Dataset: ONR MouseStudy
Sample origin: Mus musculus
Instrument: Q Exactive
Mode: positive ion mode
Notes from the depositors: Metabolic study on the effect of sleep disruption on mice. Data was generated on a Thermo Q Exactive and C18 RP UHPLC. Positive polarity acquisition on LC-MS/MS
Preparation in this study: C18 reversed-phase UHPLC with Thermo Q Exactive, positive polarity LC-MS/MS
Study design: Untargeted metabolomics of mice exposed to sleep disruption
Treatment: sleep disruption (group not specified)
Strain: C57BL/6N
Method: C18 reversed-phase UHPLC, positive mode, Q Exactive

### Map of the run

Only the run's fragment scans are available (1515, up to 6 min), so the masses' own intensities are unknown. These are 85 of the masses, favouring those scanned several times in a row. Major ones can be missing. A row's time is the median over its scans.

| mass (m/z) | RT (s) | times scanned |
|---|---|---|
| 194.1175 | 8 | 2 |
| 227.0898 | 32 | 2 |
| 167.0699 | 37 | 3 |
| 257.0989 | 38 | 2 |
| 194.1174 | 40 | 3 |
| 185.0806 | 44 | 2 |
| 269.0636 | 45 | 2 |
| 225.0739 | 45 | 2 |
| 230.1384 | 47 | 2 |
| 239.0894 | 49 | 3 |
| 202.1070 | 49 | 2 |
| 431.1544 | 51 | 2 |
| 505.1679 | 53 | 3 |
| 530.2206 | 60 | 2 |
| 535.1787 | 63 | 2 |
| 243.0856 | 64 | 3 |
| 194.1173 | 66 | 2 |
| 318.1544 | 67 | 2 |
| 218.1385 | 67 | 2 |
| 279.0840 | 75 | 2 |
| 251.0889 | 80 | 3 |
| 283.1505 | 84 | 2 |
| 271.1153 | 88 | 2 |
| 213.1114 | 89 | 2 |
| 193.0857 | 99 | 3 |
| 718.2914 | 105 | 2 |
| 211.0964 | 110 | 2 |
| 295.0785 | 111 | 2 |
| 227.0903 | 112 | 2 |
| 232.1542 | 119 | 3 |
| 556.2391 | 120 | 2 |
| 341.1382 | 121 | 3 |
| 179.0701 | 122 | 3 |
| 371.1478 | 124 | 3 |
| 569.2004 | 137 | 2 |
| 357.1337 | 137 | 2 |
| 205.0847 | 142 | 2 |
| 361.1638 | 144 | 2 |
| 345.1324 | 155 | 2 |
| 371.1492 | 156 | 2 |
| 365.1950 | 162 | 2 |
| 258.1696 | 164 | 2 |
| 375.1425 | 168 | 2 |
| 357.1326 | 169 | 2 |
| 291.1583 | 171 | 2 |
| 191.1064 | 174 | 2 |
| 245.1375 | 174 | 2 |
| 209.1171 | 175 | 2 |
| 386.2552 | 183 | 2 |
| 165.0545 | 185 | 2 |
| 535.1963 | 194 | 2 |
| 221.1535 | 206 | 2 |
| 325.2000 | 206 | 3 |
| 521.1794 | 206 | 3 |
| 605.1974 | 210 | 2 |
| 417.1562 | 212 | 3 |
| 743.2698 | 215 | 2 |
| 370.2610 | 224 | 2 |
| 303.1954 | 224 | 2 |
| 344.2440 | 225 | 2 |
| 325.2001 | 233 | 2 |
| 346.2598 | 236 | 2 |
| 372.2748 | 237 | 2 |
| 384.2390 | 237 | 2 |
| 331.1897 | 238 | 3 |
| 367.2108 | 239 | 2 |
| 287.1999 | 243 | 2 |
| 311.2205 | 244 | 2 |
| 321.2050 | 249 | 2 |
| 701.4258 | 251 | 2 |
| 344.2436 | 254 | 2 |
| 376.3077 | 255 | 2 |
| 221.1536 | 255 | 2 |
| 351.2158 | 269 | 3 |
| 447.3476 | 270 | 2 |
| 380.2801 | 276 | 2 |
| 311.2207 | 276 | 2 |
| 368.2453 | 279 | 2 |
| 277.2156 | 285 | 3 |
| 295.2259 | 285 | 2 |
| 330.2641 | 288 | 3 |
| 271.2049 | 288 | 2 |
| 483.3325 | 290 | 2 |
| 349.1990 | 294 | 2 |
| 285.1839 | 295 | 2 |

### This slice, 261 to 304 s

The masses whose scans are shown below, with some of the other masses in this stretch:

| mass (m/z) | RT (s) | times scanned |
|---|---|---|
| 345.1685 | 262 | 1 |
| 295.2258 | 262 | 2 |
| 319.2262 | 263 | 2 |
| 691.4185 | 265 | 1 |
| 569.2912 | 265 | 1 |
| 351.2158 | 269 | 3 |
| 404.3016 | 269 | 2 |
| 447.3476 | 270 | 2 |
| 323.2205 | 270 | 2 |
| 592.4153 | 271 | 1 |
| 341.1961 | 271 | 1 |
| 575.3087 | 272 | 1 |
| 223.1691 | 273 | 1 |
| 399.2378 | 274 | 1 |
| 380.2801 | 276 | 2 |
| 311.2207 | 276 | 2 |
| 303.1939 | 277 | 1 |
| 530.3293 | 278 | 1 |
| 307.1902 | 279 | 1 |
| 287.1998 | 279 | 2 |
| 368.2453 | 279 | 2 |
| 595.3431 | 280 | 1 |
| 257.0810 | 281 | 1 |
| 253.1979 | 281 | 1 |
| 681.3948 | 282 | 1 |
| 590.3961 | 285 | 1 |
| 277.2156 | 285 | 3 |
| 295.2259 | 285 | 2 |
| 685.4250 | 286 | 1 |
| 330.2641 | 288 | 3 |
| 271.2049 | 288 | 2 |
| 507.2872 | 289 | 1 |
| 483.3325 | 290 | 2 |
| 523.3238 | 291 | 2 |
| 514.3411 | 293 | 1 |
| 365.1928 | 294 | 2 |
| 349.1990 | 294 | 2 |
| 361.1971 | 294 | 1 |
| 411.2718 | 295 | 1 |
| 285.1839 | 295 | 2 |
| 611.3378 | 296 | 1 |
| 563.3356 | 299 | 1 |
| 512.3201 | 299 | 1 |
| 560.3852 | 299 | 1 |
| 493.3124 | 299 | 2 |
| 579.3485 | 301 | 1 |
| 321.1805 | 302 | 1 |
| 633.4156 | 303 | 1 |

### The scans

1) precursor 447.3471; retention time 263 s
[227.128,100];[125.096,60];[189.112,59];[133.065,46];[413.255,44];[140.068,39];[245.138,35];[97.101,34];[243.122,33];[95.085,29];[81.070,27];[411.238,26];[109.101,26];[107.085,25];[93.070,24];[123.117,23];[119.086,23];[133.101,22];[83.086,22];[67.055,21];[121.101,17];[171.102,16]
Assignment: Best ion formula, uncertain: C28H47O4+. A better scan would help confirm this. Estimated probability 0.82.
Peaks: m/z 67.055 C5H7+; m/z 81.070 C6H9+; m/z 83.086 C6H11+; m/z 93.070 C7H9+; m/z 95.085 C7H11+; m/z 97.101 C7H13+; m/z 107.085 C8H11+; m/z 109.101 C8H13+; m/z 119.086 C9H11+; m/z 121.101 C9H13+; m/z 123.117 C9H15+; m/z 125.096 C8H13O+; m/z 133.065 C9H9O+; m/z 133.101 C10H13+; m/z 171.102 C9H15O3+; m/z 189.112 C9H17O4+; m/z 227.128 C12H19O4+

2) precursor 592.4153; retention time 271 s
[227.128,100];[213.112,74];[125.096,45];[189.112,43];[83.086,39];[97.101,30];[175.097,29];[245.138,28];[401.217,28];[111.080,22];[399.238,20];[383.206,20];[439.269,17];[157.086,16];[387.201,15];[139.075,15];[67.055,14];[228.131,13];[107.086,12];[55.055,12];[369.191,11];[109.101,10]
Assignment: Fragments with one fitting formula: 157.086 C8H13O3+, 109.101 C8H13+, 107.086 C8H11+, 97.101 C7H13+, 83.086 C6H11+, 67.055 C5H7+, 55.055 C4H7+. No formula scored well. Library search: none.

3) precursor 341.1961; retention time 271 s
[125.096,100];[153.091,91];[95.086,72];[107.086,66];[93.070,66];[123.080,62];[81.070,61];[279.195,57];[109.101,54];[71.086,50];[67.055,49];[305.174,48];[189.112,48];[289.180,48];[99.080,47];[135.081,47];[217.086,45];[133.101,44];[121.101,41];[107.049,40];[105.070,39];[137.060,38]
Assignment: Tentative formulas, best first: C18H29O6+, score 0.79. Assuming C18H29O6+: assigned ions: 305.174 C18H25O4+, 279.195 C17H27O3+, 189.112 C9H17O4+, 153.091 C9H13O2+, 135.081 C9H11O+, 133.101 C10H13+, 125.096 C8H13O+, 123.080 C8H11O+, 121.101 C9H13+, 109.101 C8H13+, 107.086 C8H11+, 107.049 C7H7O+, 105.070 C8H9+, 99.080 C6H11O+, 95.086 C7H11+, 93.070 C7H9+, 81.070 C6H9+, 71.086 C5H11+, 67.055 C5H7+. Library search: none. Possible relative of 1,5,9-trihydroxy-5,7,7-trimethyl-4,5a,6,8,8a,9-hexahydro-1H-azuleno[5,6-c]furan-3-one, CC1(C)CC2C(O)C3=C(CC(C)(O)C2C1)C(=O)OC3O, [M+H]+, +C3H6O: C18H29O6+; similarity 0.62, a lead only.

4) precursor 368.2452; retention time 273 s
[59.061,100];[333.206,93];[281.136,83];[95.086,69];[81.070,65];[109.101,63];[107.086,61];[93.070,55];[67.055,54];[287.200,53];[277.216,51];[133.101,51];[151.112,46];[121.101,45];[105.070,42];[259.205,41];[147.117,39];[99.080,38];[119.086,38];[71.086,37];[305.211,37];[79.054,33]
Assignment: C20H34NO5+; most likely C20H30O5 as [M+NH4]+. No structure assigned. A better scan would help confirm this. Estimated probability 0.79.
Peaks: m/z 67.055 C5H7+; m/z 71.086 C5H11+; m/z 79.054 C6H7+; m/z 81.070 C6H9+; m/z 93.070 C7H9+; m/z 95.086 C7H11+; m/z 99.080 C6H11O+; m/z 105.070 C8H9+; m/z 107.086 C8H11+; m/z 109.101 C8H13+; m/z 119.086 C9H11+; m/z 121.101 C9H13+; m/z 133.101 C10H13+; m/z 147.117 C11H15+; m/z 151.112 C10H15O+; m/z 259.205 C18H27O+ (loss of C2H7NO4); m/z 277.216 C18H29O2+ (loss of C2H5NO3); m/z 287.200 C19H27O2+; m/z 305.211 C19H29O3+ (loss of CH5NO2); m/z 333.206 C20H29O4+ (loss of H2O + NH3)

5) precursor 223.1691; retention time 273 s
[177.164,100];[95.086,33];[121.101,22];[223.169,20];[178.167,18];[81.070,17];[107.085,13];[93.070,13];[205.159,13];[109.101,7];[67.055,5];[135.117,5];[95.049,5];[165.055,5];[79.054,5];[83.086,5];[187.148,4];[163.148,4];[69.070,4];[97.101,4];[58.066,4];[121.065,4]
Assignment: C14H23O2+; most likely C14H22O2 as [M+H]+. No structure assigned. A better scan would help confirm this. Estimated probability 0.92.
Candidates for C14H22O2 [M+H]+, with the chance of each: 5% CC(C)=CCCC1=CCCC(C)(C(=O)O)C1; 4% CC1CCC2C(CCC3COC(=O)C32C)C1; 3% 14-oxadispiro[5.0.67.26]pentadecan-15-one, O=C1OC2(CCCCCC2)C12CCCCC2; 3% 2,2,9-trimethyl-11-oxatricyclo[7.2.1.01,6]dodecan-10-one, CC12CCC3CCCC(C)(C)C3(C1)OC2=O; 85% other
Peaks: m/z 67.055 C5H7+ (loss of C9H16O2); m/z 69.070 C5H9+ (loss of C9H14O2); m/z 79.054 C6H7+ (loss of C8H16O2); m/z 81.070 C6H9+ (loss of C8H14O2); m/z 83.086 C6H11+ (loss of C8H12O2); m/z 93.070 C7H9+ (loss of C7H14O2); m/z 95.049 C6H7O+ (loss of C8H16O); m/z 95.086 C7H11+ (loss of C7H12O2); m/z 107.085 C8H11+ (loss of C6H12O2); m/z 109.101 C8H13+ (loss of C6H10O2); m/z 121.101 C9H13+ (loss of C5H10O2); m/z 135.117 C10H15+ (loss of C4H8O2); m/z 163.148 C12H19+ (loss of C2H4O2); m/z 177.164 C13H21+ (loss of CH2O2); m/z 187.148 C14H19+ (loss of 2 H2O); m/z 205.159 C14H21O+ (loss of H2O); m/z 223.169 C14H23O2+ (precursor)

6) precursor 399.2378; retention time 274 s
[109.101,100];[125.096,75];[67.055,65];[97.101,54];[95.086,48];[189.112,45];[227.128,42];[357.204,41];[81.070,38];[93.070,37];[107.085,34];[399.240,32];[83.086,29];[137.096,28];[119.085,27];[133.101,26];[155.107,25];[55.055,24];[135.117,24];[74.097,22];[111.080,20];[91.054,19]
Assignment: Fragments with one fitting formula: 155.107 C9H15O2+, 135.117 C10H15+, 133.101 C10H13+, 119.085 C9H11+, 109.101 C8H13+, 107.085 C8H11+, 97.101 C7H13+, 95.086 C7H11+, 93.070 C7H9+, 91.054 C7H7+, 83.086 C6H11+, 81.070 C6H9+, 74.097 C4H12N+, 67.055 C5H7+, 55.055 C4H7+. Often a marker: 91.054 (benzyl or tropylium); isomers are possible. No formula scored well. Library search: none.

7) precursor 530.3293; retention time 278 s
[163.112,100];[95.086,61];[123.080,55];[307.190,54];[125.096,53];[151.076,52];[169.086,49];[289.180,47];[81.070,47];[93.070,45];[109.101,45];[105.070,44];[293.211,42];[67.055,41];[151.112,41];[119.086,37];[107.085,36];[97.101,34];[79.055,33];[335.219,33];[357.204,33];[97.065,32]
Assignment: Fragments with one fitting formula: 163.112 C11H15O+, 151.112 C10H15O+, 125.096 C8H13O+, 119.086 C9H11+, 109.101 C8H13+, 107.085 C8H11+, 105.070 C8H9+, 97.101 C7H13+, 95.086 C7H11+, 93.070 C7H9+, 81.070 C6H9+, 79.055 C6H7+, 67.055 C5H7+. Tentative formulas, best first: C31H48NO4S+, score 0.41; C27H48NO9+, score 0.11. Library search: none.

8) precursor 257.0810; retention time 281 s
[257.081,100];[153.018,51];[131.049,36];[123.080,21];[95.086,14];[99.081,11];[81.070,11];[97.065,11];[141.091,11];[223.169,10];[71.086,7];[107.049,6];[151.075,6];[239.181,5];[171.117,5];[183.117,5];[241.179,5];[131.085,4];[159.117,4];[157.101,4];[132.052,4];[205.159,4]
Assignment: C15H13O4+; most likely C15H12O4 as [M+H]+. No structure assigned.

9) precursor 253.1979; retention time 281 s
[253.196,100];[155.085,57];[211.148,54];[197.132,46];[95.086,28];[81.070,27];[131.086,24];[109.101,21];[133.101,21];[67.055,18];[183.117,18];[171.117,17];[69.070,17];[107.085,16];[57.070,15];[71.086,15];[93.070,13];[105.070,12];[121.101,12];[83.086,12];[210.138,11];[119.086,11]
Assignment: Fragments with one fitting formula: 121.101 C9H13+, 109.101 C8H13+, 107.085 C8H11+, 95.086 C7H11+, 93.070 C7H9+, 83.086 C6H11+, 81.070 C6H9+, 71.086 C5H11+, 69.070 C5H9+, 67.055 C5H7+, 57.070 C4H9+. No formula scored well. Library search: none.

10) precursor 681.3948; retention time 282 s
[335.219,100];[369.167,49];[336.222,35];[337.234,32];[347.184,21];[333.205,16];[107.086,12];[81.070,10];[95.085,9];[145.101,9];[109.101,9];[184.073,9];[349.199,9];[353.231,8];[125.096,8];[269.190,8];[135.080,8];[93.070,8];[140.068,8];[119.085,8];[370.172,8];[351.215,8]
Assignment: Fragments with one fitting formula: 145.101 C11H13+, 119.085 C9H11+, 109.101 C8H13+, 107.086 C8H11+, 95.085 C7H11+, 93.070 C7H9+, 81.070 C6H9+. No formula scored well. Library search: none.

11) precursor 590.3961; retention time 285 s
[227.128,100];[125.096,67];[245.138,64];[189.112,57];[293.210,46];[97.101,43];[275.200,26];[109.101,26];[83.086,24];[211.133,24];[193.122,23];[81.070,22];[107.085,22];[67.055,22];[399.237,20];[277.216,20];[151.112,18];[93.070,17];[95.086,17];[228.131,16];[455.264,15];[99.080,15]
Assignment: Fragments with one fitting formula: 151.112 C10H15O+, 109.101 C8H13+, 107.085 C8H11+, 99.080 C6H11O+, 97.101 C7H13+, 95.086 C7H11+, 93.070 C7H9+, 83.086 C6H11+, 81.070 C6H9+, 67.055 C5H7+. No formula scored well. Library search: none.

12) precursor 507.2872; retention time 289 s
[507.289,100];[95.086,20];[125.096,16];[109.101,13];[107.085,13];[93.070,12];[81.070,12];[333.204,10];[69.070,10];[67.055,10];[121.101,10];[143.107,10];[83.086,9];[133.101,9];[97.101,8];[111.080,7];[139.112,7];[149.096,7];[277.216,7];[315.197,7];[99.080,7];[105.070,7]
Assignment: Fragments with one fitting formula: 149.096 C10H13O+, 133.101 C10H13+, 121.101 C9H13+, 111.080 C7H11O+, 109.101 C8H13+, 107.085 C8H11+, 105.070 C8H9+, 99.080 C6H11O+, 97.101 C7H13+, 95.086 C7H11+, 93.070 C7H9+, 83.086 C6H11+, 81.070 C6H9+, 69.070 C5H9+, 67.055 C5H7+. Tentative formulas, best first: C28H44O6P+, score 0.32; C27H43N2O5S+, score 0.14. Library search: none.

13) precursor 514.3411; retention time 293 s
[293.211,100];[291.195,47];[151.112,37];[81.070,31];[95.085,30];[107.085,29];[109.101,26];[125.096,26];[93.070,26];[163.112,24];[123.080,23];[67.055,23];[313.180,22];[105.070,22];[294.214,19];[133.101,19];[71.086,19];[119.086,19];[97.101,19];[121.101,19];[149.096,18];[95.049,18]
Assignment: Fragments with one fitting formula: 163.112 C11H15O+, 151.112 C10H15O+, 133.101 C10H13+, 121.101 C9H13+, 119.086 C9H11+, 109.101 C8H13+, 107.085 C8H11+, 105.070 C8H9+, 97.101 C7H13+, 95.085 C7H11+, 95.049 C6H7O+, 93.070 C7H9+, 81.070 C6H9+, 71.086 C5H11+, 67.055 C5H7+. No formula scored well. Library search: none.

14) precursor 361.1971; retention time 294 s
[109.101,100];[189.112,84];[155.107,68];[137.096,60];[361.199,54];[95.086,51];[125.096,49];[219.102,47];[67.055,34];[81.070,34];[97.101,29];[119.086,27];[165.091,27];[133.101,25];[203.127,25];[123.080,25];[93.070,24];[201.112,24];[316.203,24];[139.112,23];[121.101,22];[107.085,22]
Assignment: Best ion formula, uncertain: C16H29N2O7+. The call may need more than this one scan. Estimated probability 0.58.
Peaks: m/z 67.055 C5H7+; m/z 81.070 C6H9+; m/z 93.070 C7H9+; m/z 95.086 C7H11+; m/z 97.101 C7H13+; m/z 107.085 C8H11+; m/z 109.101 C8H13+; m/z 119.086 C9H11+; m/z 121.101 C9H13+; m/z 123.080 C8H11O+; m/z 125.096 C8H13O+; m/z 133.101 C10H13+; m/z 137.096 C9H13O+; m/z 139.112 C9H15O+; m/z 155.107 C9H15O2+; m/z 165.091 C10H13O2+ (loss of C6H16N2O5); m/z 189.112 C9H17O4+ (loss of C7H12N2O3); m/z 201.112 C10H17O4+ (loss of C6H12N2O3); m/z 203.127 C10H19O4+ (loss of C6H10N2O3); m/z 219.102 C13H15O3+; m/z 361.199 C16H29N2O7+ (precursor)

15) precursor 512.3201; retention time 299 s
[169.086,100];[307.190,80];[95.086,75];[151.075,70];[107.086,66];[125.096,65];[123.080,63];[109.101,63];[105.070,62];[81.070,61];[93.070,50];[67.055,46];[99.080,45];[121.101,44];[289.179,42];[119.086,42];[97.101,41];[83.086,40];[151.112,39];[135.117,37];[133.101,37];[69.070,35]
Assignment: Tentative formulas, best first: C27H46NO8+, score 0.67. Assuming C27H46NO8+: fragments: 307.190 C18H27O4+, 289.179 C18H25O3+, 169.086 C9H13O3+, 151.112 C10H15O+, 151.075 C9H11O2+, 135.117 C10H15+, 133.101 C10H13+, 125.096 C8H13O+, 123.080 C8H11O+, 121.101 C9H13+, 119.086 C9H11+, 109.101 C8H13+, 107.086 C8H11+, 105.070 C8H9+, 99.080 C6H11O+, 97.101 C7H13+, 95.086 C7H11+, 93.070 C7H9+, 83.086 C6H11+, 81.070 C6H9+, 69.070 C5H9+, 67.055 C5H7+. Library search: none.

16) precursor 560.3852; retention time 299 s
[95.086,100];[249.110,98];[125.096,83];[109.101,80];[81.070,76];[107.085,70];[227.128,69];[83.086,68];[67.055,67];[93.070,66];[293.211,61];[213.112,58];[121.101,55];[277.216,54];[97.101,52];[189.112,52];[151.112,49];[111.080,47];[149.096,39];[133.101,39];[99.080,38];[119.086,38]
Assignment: Fragments with one fitting formula: 151.112 C10H15O+, 149.096 C10H13O+, 133.101 C10H13+, 125.096 C8H13O+, 121.101 C9H13+, 119.086 C9H11+, 109.101 C8H13+, 107.085 C8H11+, 97.101 C7H13+, 95.086 C7H11+, 93.070 C7H9+, 83.086 C6H11+, 81.070 C6H9+, 67.055 C5H7+. No formula scored well. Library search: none.

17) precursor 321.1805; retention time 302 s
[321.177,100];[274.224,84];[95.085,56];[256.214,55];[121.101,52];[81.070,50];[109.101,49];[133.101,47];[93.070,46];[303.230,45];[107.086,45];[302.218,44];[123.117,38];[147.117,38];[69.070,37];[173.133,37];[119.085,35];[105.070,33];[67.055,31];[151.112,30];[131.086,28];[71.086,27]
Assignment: Fragments with one fitting formula: 173.133 C13H17+, 151.112 C10H15O+, 147.117 C11H15+, 133.101 C10H13+, 131.086 C10H11+, 123.117 C9H15+, 121.101 C9H13+, 119.085 C9H11+, 109.101 C8H13+, 107.086 C8H11+, 105.070 C8H9+, 95.085 C7H11+, 93.070 C7H9+, 81.070 C6H9+, 71.086 C5H11+, 69.070 C5H9+, 67.055 C5H7+. No formula scored well. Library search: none.

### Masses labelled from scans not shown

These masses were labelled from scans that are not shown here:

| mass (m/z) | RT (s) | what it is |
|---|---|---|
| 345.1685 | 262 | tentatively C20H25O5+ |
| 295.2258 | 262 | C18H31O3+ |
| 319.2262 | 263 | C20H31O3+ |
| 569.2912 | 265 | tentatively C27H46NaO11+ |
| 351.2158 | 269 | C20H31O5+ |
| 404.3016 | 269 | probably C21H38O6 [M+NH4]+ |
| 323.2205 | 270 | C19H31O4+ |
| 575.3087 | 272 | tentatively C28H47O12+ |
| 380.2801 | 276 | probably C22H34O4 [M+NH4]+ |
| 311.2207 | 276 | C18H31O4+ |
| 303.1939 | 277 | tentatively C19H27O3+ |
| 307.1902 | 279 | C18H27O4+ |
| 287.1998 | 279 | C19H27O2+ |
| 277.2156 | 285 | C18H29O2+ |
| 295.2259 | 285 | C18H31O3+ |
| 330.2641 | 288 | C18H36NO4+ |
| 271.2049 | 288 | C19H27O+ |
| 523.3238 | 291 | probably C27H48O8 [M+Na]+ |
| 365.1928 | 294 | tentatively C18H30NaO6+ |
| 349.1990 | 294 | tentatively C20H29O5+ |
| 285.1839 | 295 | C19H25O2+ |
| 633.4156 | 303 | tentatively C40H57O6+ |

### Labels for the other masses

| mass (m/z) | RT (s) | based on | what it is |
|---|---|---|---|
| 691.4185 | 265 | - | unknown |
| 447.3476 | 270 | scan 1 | tentatively C28H47O4+ |
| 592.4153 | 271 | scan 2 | unknown |
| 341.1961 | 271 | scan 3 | unknown |
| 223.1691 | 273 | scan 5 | probably C14H22O2 [M+H]+ |
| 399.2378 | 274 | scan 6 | unknown |
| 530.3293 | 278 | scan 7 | unknown |
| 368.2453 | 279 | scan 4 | probably C20H30O5 [M+NH4]+ |
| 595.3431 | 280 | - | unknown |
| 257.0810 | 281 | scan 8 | probably C15H12O4 [M+H]+ |
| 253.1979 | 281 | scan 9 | unknown |
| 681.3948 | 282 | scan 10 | unknown |
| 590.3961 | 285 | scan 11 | unknown |
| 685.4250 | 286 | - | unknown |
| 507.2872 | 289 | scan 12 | unknown |
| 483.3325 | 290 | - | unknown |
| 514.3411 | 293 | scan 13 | unknown |
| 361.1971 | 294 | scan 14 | tentatively C16H29N2O7+ |
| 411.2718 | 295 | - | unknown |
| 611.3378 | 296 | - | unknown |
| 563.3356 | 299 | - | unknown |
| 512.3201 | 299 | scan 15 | unknown |
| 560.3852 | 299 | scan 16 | unknown |
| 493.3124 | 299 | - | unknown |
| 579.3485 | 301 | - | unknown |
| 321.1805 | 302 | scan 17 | unknown |